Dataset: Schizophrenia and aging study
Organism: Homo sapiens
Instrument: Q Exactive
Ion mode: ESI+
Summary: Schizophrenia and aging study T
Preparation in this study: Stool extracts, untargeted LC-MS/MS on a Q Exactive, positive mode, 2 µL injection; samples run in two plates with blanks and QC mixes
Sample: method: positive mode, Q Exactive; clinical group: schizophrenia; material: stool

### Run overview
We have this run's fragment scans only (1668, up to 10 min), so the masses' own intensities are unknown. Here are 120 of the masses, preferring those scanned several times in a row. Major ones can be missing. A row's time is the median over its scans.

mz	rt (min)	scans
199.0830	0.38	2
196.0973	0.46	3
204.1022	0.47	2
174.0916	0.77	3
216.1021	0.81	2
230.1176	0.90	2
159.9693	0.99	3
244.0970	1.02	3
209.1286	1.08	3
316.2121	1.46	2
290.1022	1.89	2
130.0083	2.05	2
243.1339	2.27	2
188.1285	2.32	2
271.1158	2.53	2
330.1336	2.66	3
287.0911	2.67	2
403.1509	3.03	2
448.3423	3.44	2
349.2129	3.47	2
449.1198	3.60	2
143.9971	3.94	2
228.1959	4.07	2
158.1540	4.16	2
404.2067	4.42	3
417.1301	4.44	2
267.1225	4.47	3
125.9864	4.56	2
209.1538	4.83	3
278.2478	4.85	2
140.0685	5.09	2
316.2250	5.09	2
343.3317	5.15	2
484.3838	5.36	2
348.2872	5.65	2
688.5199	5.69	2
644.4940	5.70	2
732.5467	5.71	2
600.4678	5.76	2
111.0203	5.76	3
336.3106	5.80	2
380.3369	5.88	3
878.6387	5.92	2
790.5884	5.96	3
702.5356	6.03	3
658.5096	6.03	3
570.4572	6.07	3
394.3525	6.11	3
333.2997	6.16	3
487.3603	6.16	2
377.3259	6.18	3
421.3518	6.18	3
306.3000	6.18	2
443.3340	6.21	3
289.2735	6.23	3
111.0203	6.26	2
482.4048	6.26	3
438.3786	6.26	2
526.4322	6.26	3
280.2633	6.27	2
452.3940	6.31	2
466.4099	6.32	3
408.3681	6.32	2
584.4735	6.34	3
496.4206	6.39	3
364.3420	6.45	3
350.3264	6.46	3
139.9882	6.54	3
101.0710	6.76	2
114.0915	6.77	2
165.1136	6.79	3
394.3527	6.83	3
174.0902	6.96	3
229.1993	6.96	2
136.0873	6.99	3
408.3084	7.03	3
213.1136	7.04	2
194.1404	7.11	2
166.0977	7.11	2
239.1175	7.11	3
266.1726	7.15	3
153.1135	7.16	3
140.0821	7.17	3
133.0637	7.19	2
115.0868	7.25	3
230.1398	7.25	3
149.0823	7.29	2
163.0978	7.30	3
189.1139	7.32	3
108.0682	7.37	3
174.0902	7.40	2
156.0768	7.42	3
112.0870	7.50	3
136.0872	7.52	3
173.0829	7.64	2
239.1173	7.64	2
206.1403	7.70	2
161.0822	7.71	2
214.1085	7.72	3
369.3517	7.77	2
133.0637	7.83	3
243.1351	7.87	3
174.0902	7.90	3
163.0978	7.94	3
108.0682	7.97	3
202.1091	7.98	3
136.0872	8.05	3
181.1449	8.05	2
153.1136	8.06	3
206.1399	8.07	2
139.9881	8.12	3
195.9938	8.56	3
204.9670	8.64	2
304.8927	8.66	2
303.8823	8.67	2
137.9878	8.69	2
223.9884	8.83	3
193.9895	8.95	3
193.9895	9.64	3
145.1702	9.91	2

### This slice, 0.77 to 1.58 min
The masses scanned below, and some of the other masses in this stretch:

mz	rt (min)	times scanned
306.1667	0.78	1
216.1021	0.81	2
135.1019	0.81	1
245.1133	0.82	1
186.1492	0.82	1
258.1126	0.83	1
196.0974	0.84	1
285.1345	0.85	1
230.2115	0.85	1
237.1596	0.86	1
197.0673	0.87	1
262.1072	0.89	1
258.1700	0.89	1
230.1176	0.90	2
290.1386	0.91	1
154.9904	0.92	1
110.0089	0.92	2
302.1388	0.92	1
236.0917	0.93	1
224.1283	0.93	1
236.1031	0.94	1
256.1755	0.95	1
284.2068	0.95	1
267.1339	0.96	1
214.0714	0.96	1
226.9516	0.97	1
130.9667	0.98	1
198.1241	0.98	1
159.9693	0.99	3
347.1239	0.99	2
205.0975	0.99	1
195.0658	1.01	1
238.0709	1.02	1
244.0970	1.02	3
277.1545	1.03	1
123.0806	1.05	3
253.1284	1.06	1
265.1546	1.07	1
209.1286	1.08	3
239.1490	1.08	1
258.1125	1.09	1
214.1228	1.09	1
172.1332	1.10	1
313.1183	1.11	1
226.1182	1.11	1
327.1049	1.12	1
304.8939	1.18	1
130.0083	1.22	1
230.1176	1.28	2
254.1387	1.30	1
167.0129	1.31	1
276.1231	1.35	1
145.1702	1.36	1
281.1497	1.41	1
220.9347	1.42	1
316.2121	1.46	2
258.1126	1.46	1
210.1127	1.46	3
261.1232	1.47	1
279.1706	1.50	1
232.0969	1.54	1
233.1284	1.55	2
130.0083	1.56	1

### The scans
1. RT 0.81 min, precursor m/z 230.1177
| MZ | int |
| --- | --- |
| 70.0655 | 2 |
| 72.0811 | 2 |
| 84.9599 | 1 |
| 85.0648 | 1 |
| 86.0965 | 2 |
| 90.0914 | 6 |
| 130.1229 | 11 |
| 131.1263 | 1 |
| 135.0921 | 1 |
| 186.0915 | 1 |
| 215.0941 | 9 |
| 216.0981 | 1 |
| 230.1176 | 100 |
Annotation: Ion C14H16NO2+, likely [M+H]+ of C14H15NO2; structure open.

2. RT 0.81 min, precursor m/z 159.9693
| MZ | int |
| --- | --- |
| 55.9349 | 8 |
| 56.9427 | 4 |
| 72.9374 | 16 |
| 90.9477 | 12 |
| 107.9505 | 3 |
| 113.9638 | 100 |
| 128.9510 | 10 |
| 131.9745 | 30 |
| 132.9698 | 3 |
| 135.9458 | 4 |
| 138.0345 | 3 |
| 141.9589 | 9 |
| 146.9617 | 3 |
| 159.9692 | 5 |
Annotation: Reads as inorganic or metal-containing ion.

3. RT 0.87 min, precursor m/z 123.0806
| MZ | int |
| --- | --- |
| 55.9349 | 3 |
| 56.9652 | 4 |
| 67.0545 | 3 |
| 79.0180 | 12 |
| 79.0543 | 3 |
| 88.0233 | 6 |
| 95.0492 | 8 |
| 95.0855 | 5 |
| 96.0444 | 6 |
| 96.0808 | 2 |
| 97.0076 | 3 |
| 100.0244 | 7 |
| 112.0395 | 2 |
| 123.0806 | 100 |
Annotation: Ion C8H11O+, likely [M+H]+ of C8H10O; structure open.

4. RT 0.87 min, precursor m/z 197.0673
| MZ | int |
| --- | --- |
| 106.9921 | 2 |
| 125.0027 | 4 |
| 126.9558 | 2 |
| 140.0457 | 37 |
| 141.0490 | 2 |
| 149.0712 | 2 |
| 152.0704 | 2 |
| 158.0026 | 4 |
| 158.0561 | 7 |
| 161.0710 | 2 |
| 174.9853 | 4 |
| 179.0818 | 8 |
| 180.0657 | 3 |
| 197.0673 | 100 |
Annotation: Ion C7H9N4O3+, likely [M+H]+ of C7H8N4O3; structure open.
Fragment ions:
140.0457: C5H6N3O2+ (loss of C2H3NO)
158.0561: C5H8N3O3+ (loss of C2HN)
197.0673: precursor
Chance of each structure for C7H8N4O3 [M+H]+:
1,7-dimethyluric acid, Cn1c(=O)[nH]c2[nH]c(=O)n(C)c2c1=O 0.27
1,9-dimethyluric acid, Cn1c(=O)[nH]c2c([nH]c(=O)n2C)c1=O 0.04
1,3-dimethyluric acid, Cn1c(=O)c2[nH]c(=O)[nH]c2n(C)c1=O 0.04
not listed 0.65

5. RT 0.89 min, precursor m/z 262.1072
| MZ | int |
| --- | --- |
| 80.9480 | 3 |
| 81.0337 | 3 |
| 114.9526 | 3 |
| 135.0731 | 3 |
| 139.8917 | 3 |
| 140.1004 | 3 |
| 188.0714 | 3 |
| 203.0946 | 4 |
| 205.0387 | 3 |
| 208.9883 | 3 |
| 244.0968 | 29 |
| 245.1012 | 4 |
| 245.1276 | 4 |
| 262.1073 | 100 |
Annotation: [M+H]+ of C14H15NO4; best candidate, uncertain: 7-(diethylamino)-2-oxochromene-3-carboxylic acid, CCN(CC)c1ccc2cc(C(=O)O)c(=O)oc2c1.
Fragment ions:
81.0337: C5H5O+ (loss of C9H11NO3)
188.0714: C11H10NO2+ (loss of C3H6O2)
203.0946: C12H13NO2+•
244.0968: C14H14NO3+ (loss of H2O)
262.1073: precursor
Chance of each structure for C14H15NO4 [M+H]+:
7-(diethylamino)-2-oxochromene-3-carboxylic acid, CCN(CC)c1ccc2cc(C(=O)O)c(=O)oc2c1 0.54
not listed 0.46

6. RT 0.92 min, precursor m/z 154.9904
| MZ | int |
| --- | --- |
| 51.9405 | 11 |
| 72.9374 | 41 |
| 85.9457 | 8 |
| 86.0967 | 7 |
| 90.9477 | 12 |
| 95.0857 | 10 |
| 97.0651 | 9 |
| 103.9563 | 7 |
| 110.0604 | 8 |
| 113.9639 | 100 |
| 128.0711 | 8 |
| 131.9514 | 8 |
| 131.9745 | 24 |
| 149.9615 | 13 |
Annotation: Reads as inorganic or metal-containing ion.

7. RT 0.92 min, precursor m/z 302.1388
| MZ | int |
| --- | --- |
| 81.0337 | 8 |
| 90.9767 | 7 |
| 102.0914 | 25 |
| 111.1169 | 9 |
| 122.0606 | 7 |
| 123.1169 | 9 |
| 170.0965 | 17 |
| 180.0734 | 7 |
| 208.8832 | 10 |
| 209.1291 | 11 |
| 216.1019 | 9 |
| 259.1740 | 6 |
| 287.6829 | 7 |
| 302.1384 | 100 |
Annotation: Ion C17H20NO4+, likely [M+H]+ of C17H19NO4; structure open.
Fragment ions:
81.0337: C5H5O+
102.0914: C5H12NO+
111.1169: C8H15+ (loss of C9H5NO4)
122.0606: C7H8NO+ (loss of C10H12O3)
123.1169: C9H15+ (loss of C8H5NO4)
170.0965: C12H12N+ (loss of C5H8O4)
216.1019: C13H14NO2+ (loss of C4H6O2)
302.1384: precursor

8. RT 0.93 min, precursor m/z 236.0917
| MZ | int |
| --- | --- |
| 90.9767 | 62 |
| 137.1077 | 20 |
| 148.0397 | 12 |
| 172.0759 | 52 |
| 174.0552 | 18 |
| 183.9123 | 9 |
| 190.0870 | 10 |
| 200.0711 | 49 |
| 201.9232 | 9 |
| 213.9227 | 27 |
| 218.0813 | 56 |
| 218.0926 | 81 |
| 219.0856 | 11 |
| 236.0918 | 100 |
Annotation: Best ion formula, uncertain: C12H14NO4+.

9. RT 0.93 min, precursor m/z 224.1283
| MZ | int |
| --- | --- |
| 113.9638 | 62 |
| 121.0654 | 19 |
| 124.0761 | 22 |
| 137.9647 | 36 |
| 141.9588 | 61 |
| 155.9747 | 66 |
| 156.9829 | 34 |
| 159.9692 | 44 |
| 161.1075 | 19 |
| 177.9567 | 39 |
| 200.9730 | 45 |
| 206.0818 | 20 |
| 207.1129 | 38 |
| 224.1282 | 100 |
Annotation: The ion is C12H18NO3+. This scan alone may not settle the call. Some main peaks are unassigned, so the spectrum may be mixed.

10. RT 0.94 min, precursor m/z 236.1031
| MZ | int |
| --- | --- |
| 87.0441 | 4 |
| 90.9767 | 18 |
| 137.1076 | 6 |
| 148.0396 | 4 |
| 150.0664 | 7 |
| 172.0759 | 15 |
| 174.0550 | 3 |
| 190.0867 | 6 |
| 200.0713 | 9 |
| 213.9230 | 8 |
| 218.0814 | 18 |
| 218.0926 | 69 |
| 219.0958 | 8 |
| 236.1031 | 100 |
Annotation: Best ion formula, uncertain: C11H14N3O3+.

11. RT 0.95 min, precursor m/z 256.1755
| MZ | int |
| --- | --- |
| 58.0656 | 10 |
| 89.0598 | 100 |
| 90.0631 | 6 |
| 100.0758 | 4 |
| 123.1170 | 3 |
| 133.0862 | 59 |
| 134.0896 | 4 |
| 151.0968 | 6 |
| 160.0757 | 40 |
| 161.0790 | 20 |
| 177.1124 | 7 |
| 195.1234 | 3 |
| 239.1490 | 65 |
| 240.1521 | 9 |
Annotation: Likely pentaethylene glycol, OCCOCCOCCOCCOCCO (C10H22O6, [M+NH4]+).
Fragment ions:
89.0598: C4H9O2+ from *CCOCCO
133.0862: C6H13O3+ from *CCOCCOCCO
151.0968: C6H15O4+ from *OCCOCCOCCO
177.1124: C8H17O4+ from *CCOCCOCCOCCO
239.1490: C10H23O6+ (loss of NH3)
Chance of each structure for C10H22O6 [M+NH4]+:
pentaethylene glycol, OCCOCCOCCOCCOCCO 0.87
not listed 0.13

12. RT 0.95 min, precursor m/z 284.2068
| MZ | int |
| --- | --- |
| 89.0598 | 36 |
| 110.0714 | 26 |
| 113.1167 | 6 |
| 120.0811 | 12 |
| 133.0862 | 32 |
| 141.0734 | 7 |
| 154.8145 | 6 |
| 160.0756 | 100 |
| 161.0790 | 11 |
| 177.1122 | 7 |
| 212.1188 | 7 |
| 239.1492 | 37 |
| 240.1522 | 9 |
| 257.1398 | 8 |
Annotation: The ion is C12H30NO6+. This scan alone may not settle the call.

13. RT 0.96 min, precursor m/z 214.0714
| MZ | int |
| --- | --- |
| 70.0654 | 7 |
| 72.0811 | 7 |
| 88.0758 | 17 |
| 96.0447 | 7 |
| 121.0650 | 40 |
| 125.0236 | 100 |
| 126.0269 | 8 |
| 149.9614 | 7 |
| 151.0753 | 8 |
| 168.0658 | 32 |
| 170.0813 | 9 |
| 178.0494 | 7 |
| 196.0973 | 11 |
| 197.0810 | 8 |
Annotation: Ion C9H12NO5+, likely [M+H]+ of C9H11NO5; structure open.
Fragment ions:
70.0654: C4H8N+ (loss of C5H4O5)
96.0447: C5H6NO+ (loss of C4H6O4)
121.0650: C8H9O+ (loss of CH3NO4)
125.0236: C6H5O3+ (loss of C3H7NO2)
168.0658: C8H10NO3+ (loss of CH2O2)
170.0813: C8H12NO3+ (loss of CO2)
178.0494: C9H8NO3+ (loss of 2 H2O)
Chance of each structure for C9H11NO5 [M+H]+:
CC(NC(=O)c1ccc(CO)o1)C(=O)O (in silico) 0.11
not listed 0.89

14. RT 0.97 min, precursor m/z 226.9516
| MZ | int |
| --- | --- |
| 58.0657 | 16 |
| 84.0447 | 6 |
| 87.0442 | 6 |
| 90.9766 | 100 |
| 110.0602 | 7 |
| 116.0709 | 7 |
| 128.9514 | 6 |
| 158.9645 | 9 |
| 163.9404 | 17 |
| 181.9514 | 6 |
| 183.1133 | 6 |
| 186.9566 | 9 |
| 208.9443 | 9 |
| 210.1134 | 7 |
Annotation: Reads as salt cluster ion.

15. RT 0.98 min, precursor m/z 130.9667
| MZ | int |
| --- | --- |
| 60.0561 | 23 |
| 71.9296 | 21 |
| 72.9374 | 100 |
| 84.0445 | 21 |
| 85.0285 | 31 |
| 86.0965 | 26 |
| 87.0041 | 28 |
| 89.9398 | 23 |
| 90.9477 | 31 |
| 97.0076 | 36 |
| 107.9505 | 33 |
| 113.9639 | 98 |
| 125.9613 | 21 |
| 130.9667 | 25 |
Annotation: Likely iron adduct ion: FeC2H5NO2+.

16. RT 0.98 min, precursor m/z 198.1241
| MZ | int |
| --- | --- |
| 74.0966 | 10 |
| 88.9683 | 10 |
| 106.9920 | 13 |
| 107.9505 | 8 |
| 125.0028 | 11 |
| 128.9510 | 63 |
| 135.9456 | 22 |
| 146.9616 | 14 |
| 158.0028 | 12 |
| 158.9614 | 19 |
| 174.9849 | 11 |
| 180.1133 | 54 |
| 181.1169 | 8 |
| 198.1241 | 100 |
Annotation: Neutral losses: H2O to 180.1133. By mass alone: 74.0966 C4H12N+.

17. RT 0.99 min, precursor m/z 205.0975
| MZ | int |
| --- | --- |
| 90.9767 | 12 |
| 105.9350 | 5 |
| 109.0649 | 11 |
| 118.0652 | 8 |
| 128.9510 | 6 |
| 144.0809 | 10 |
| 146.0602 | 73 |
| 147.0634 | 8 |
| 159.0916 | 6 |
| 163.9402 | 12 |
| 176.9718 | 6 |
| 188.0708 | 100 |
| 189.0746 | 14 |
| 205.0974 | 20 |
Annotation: Likely Tryptophan, NC(Cc1c[nH]c2ccccc12)C(=O)O (C11H12N2O2, [M+H]+).
Fragment ions:
109.0649: C7H9O+ (loss of C4H4N2O)
118.0652: C8H8N+ from *c1c[nH]c2ccccc12
144.0809: C10H10N+ (loss of CH3NO2)
146.0602: C9H8NO+ (loss of C2H5NO)
159.0916: C10H11N2+ tryptophan immonium
188.0708: C11H10NO2+ (loss of NH3)
205.0974: precursor
Chance of each structure for C11H12N2O2 [M+H]+:
Tryptophan, NC(Cc1c[nH]c2ccccc12)C(=O)O 0.82
not listed 0.18

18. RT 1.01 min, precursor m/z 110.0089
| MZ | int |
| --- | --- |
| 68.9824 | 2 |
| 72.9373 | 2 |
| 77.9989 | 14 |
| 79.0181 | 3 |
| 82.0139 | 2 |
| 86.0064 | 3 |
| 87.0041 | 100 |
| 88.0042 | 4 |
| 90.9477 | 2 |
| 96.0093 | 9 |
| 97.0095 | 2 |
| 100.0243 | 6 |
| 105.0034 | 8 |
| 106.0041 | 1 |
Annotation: Likely magnesium adduct ion: MgC3H4NO2+.

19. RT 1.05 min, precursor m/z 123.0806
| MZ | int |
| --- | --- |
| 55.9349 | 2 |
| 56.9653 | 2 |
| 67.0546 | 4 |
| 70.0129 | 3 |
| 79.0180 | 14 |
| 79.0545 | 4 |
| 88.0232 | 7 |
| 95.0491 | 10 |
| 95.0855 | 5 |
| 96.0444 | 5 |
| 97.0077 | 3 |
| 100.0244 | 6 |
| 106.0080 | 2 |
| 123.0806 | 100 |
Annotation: Ion C8H11O+, likely [M+H]+ of C8H10O; structure open.
Fragment ions:
67.0546: C5H7+ (loss of C3H4O)
79.0180: C5H3O+ (loss of C3H8)
79.0545: C6H7+ (loss of C2H4O)
95.0491: C6H7O+ (loss of C2H4)
95.0855: C7H11+ (loss of CO)
123.0806: precursor

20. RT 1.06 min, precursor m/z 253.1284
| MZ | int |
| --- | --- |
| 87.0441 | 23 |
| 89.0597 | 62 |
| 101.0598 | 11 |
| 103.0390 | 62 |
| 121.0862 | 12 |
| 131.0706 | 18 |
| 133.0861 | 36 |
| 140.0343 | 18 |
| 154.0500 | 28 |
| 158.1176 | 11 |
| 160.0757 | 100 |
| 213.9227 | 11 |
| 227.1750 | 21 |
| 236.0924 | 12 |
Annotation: Best ion formula, uncertain: C10H21O7+.
Fragment ions:
87.0441: C4H7O2+ (loss of C6H14O5)
89.0597: C4H9O2+ (loss of C6H12O5)
101.0598: C5H9O2+ (loss of C5H12O5)
103.0390: C4H7O3+ (loss of C6H14O4)
121.0862: C5H13O3+ (loss of C5H8O4)
131.0706: C6H11O3+ (loss of C4H10O4)
133.0861: C6H13O3+ (loss of C4H8O4)

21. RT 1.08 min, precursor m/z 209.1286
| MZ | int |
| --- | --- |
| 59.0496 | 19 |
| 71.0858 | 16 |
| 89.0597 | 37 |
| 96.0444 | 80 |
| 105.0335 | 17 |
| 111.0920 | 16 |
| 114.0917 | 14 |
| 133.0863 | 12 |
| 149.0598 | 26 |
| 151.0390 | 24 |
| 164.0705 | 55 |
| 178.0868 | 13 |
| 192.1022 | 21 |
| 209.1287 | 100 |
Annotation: The ion is C11H17N2O2+.
Fragment ions:
59.0496: C3H7O+ (loss of C8H10N2O)
71.0858: C5H11+ (loss of C6H6N2O2)
96.0444: C5H6NO+ (loss of C6H11NO)
105.0335: C7H5O+ (loss of C4H12N2O)
111.0920: C6H11N2+ (loss of C5H6O2)
114.0917: C6H12NO+ (loss of C5H5NO)
149.0598: C9H9O2+ (loss of C2H8N2)
164.0705: C9H10NO2+ (loss of C2H7N)
178.0868: C10H12NO2+ (loss of CH5N)
192.1022: C11H14NO2+ (loss of NH3)
209.1287: precursor

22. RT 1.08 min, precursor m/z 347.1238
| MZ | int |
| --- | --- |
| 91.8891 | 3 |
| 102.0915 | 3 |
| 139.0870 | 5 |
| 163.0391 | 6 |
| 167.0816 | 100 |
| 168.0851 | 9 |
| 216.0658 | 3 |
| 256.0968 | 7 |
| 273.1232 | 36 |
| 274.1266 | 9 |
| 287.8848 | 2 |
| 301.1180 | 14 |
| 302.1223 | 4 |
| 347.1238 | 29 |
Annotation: Ion C17H19N2O6+, likely [M+H]+ of C17H18N2O6; structure open.
Fragment ions:
139.0870: C7H11N2O+
163.0391: C9H7O3+ (loss of C8H12N2O3)
167.0816: C8H11N2O2+ (loss of C9H8O4)
256.0968: C15H14NO3+ (loss of C2H5NO3)
273.1232: C15H17N2O3+ (loss of C2H2O3)
301.1180: C16H17N2O4+ (loss of CH2O2)
347.1238: precursor

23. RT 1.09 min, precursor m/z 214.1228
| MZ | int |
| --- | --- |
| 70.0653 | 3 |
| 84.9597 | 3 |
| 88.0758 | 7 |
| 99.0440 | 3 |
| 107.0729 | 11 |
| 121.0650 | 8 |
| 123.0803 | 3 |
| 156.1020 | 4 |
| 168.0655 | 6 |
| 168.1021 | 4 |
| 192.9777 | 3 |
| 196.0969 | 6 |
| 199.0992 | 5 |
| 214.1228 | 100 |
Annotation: Ion C14H16NO+, likely [M+H]+ of C14H15NO; structure open.

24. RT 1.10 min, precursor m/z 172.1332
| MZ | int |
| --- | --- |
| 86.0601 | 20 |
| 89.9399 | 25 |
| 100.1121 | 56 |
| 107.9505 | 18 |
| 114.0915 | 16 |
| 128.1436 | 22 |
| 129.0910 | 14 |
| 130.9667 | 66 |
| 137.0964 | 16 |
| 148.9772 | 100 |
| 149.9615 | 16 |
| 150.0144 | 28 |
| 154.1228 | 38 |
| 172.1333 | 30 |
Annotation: The ion is C9H18NO2+. Some main peaks are unassigned, so the spectrum may be mixed.

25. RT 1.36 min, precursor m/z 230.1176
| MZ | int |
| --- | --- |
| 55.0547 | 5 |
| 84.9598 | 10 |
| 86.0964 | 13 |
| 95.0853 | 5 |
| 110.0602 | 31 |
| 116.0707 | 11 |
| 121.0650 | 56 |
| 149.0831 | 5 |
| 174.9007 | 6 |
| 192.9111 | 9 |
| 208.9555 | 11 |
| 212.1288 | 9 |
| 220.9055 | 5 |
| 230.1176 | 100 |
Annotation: The ion is C14H16NO2+.
Fragment ions:
55.0547: C4H7+ (loss of C10H9NO2)
95.0853: C7H11+ (loss of C7H5NO2)
110.0602: C6H8NO+ (loss of C8H8O)
116.0707: C5H10NO2+ (loss of C9H6)
121.0650: C8H9O+ (loss of C6H7NO)
230.1176: precursor
Chance of each structure for C14H15NO2 [M+H]+:
Oc1ccc(CCNc2ccc(O)cc2)cc1 (in silico) 0.09
4-[1-(4-hydroxyanilino)ethyl]phenol, CC(Nc1ccc(O)cc1)c1ccc(O)cc1 0.08
not listed 0.83

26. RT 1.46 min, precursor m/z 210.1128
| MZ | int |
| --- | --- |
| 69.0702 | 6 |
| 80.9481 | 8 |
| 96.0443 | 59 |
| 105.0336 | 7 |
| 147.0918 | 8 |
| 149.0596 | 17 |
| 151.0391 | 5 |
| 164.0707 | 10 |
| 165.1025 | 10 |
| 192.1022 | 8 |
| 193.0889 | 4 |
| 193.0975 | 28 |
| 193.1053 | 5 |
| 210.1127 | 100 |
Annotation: The ion is C11H16NO3+.
Fragment ions:
69.0702: C5H9+ (loss of C6H7NO3)
96.0443: C5H6NO+ (loss of C6H10O2)
105.0336: C7H5O+ (loss of C4H11NO2)
149.0596: C9H9O2+ (loss of C2H7NO)
151.0391: C8H7O3+ (loss of C3H9N)
164.0707: C9H10NO2+ (loss of C2H6O)
192.1022: C11H14NO2+ (loss of H2O)
210.1127: precursor

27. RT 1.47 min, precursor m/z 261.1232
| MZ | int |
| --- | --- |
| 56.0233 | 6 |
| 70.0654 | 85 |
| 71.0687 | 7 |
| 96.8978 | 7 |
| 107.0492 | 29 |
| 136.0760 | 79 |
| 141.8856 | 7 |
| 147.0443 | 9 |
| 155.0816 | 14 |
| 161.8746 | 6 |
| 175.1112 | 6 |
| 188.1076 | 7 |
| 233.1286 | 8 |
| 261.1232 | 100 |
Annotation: Level 3: C14H16N2O3 | [M+H]+ | cyclo(tyrosyl-prolyl) or isomer | O=C1C(Cc2ccc(O)cc2)N=C(O)C2CCCN12.
Fragment ions:
70.0654: C4H8N+ (loss of C10H9NO3)
107.0492: C7H7O+ (loss of C7H10N2O2)
136.0760: C8H10NO+ (loss of C6H7NO2)
147.0443: C9H7O2+ (loss of C5H10N2O)
155.0816: C7H11N2O2+ (loss of C7H6O)
188.1076: C12H14NO+ (loss of C2H3NO2)
233.1286: C13H17N2O2+ (loss of CO)
261.1232: precursor

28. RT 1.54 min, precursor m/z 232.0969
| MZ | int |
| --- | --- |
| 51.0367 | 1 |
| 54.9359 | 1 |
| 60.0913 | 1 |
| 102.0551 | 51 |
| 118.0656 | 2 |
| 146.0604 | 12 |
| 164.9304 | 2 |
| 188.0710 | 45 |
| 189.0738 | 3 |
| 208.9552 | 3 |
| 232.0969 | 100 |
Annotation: The ion is C13H14NO3+.
Fragment ions:
102.0551: C4H8NO2+ (loss of C9H6O)
146.0604: C9H8NO+ (loss of C4H6O2)
188.0710: C11H10NO2+ (loss of C2H4O)
232.0969: precursor

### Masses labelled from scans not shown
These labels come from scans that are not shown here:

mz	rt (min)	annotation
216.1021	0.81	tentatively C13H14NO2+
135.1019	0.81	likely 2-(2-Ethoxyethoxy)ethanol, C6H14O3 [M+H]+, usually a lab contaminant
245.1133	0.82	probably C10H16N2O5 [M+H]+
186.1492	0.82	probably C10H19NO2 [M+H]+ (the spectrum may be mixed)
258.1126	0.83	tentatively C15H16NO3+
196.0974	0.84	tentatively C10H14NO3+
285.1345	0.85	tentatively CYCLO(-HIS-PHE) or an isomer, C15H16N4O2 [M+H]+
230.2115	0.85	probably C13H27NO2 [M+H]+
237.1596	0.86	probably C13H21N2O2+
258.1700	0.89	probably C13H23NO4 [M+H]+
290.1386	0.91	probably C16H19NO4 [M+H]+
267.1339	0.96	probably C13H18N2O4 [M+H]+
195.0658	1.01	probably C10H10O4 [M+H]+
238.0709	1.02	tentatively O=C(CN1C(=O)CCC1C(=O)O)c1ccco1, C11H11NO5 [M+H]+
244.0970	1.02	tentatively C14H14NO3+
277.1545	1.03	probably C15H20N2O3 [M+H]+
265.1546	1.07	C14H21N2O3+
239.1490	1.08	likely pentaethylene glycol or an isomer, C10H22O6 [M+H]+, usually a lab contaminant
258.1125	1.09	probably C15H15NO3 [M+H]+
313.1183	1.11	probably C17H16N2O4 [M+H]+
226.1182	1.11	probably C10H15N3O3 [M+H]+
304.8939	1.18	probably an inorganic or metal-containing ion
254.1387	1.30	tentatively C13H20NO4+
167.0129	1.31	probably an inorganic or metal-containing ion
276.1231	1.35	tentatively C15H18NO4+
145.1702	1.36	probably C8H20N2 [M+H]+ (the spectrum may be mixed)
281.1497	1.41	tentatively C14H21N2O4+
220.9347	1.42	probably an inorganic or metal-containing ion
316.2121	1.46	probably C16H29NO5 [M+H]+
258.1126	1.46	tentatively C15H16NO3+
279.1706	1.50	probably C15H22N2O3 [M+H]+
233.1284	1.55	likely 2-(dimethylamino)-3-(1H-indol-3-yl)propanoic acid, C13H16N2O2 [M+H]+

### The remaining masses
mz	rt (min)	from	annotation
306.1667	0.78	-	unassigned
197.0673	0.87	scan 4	probably C7H8N4O3 [M+H]+
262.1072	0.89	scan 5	tentatively 7-(diethylamino)-2-oxochromene-3-carboxylic acid, C14H15NO4 [M+H]+
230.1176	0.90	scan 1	probably C14H15NO2 [M+H]+
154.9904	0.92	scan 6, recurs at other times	probably an inorganic or metal-containing ion (perhaps background, or a peak's tail)
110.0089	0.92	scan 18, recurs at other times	probably a magnesium adduct ion (perhaps background, or a peak's tail)
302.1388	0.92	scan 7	probably C17H19NO4 [M+H]+
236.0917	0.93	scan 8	tentatively C12H14NO4+
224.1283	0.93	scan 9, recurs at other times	probably C12H18NO3+ (the spectrum may be mixed) (perhaps background, or a peak's tail)
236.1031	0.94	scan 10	tentatively C11H14N3O3+
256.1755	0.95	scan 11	likely pentaethylene glycol, C10H22O6 [M+NH4]+, usually a lab contaminant
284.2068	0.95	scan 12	probably C12H30NO6+
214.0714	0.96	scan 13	probably C9H11NO5 [M+H]+
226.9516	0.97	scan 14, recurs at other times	probably a salt cluster ion (perhaps background, or a peak's tail)
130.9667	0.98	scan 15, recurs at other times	probably an iron adduct ion (perhaps background, or a peak's tail)
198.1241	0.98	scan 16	unassigned
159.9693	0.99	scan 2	probably an inorganic or metal-containing ion
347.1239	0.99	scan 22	probably C17H18N2O6 [M+H]+
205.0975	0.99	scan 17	likely Tryptophan, C11H12N2O2 [M+H]+
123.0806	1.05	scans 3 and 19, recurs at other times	probably C8H10O [M+H]+ (perhaps background, or a peak's tail)
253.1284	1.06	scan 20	tentatively C10H21O7+
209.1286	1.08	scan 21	C11H17N2O2+
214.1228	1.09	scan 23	probably C14H15NO [M+H]+
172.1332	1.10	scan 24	probably C9H18NO2+ (the spectrum may be mixed)
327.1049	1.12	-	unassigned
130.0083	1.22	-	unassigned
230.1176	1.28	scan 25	C14H16NO2+
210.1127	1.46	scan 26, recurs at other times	C11H16NO3+ (perhaps background, or a peak's tail)
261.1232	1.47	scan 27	tentatively cyclo(tyrosyl-prolyl) or an isomer, C14H16N2O3 [M+H]+
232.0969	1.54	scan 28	C13H14NO3+
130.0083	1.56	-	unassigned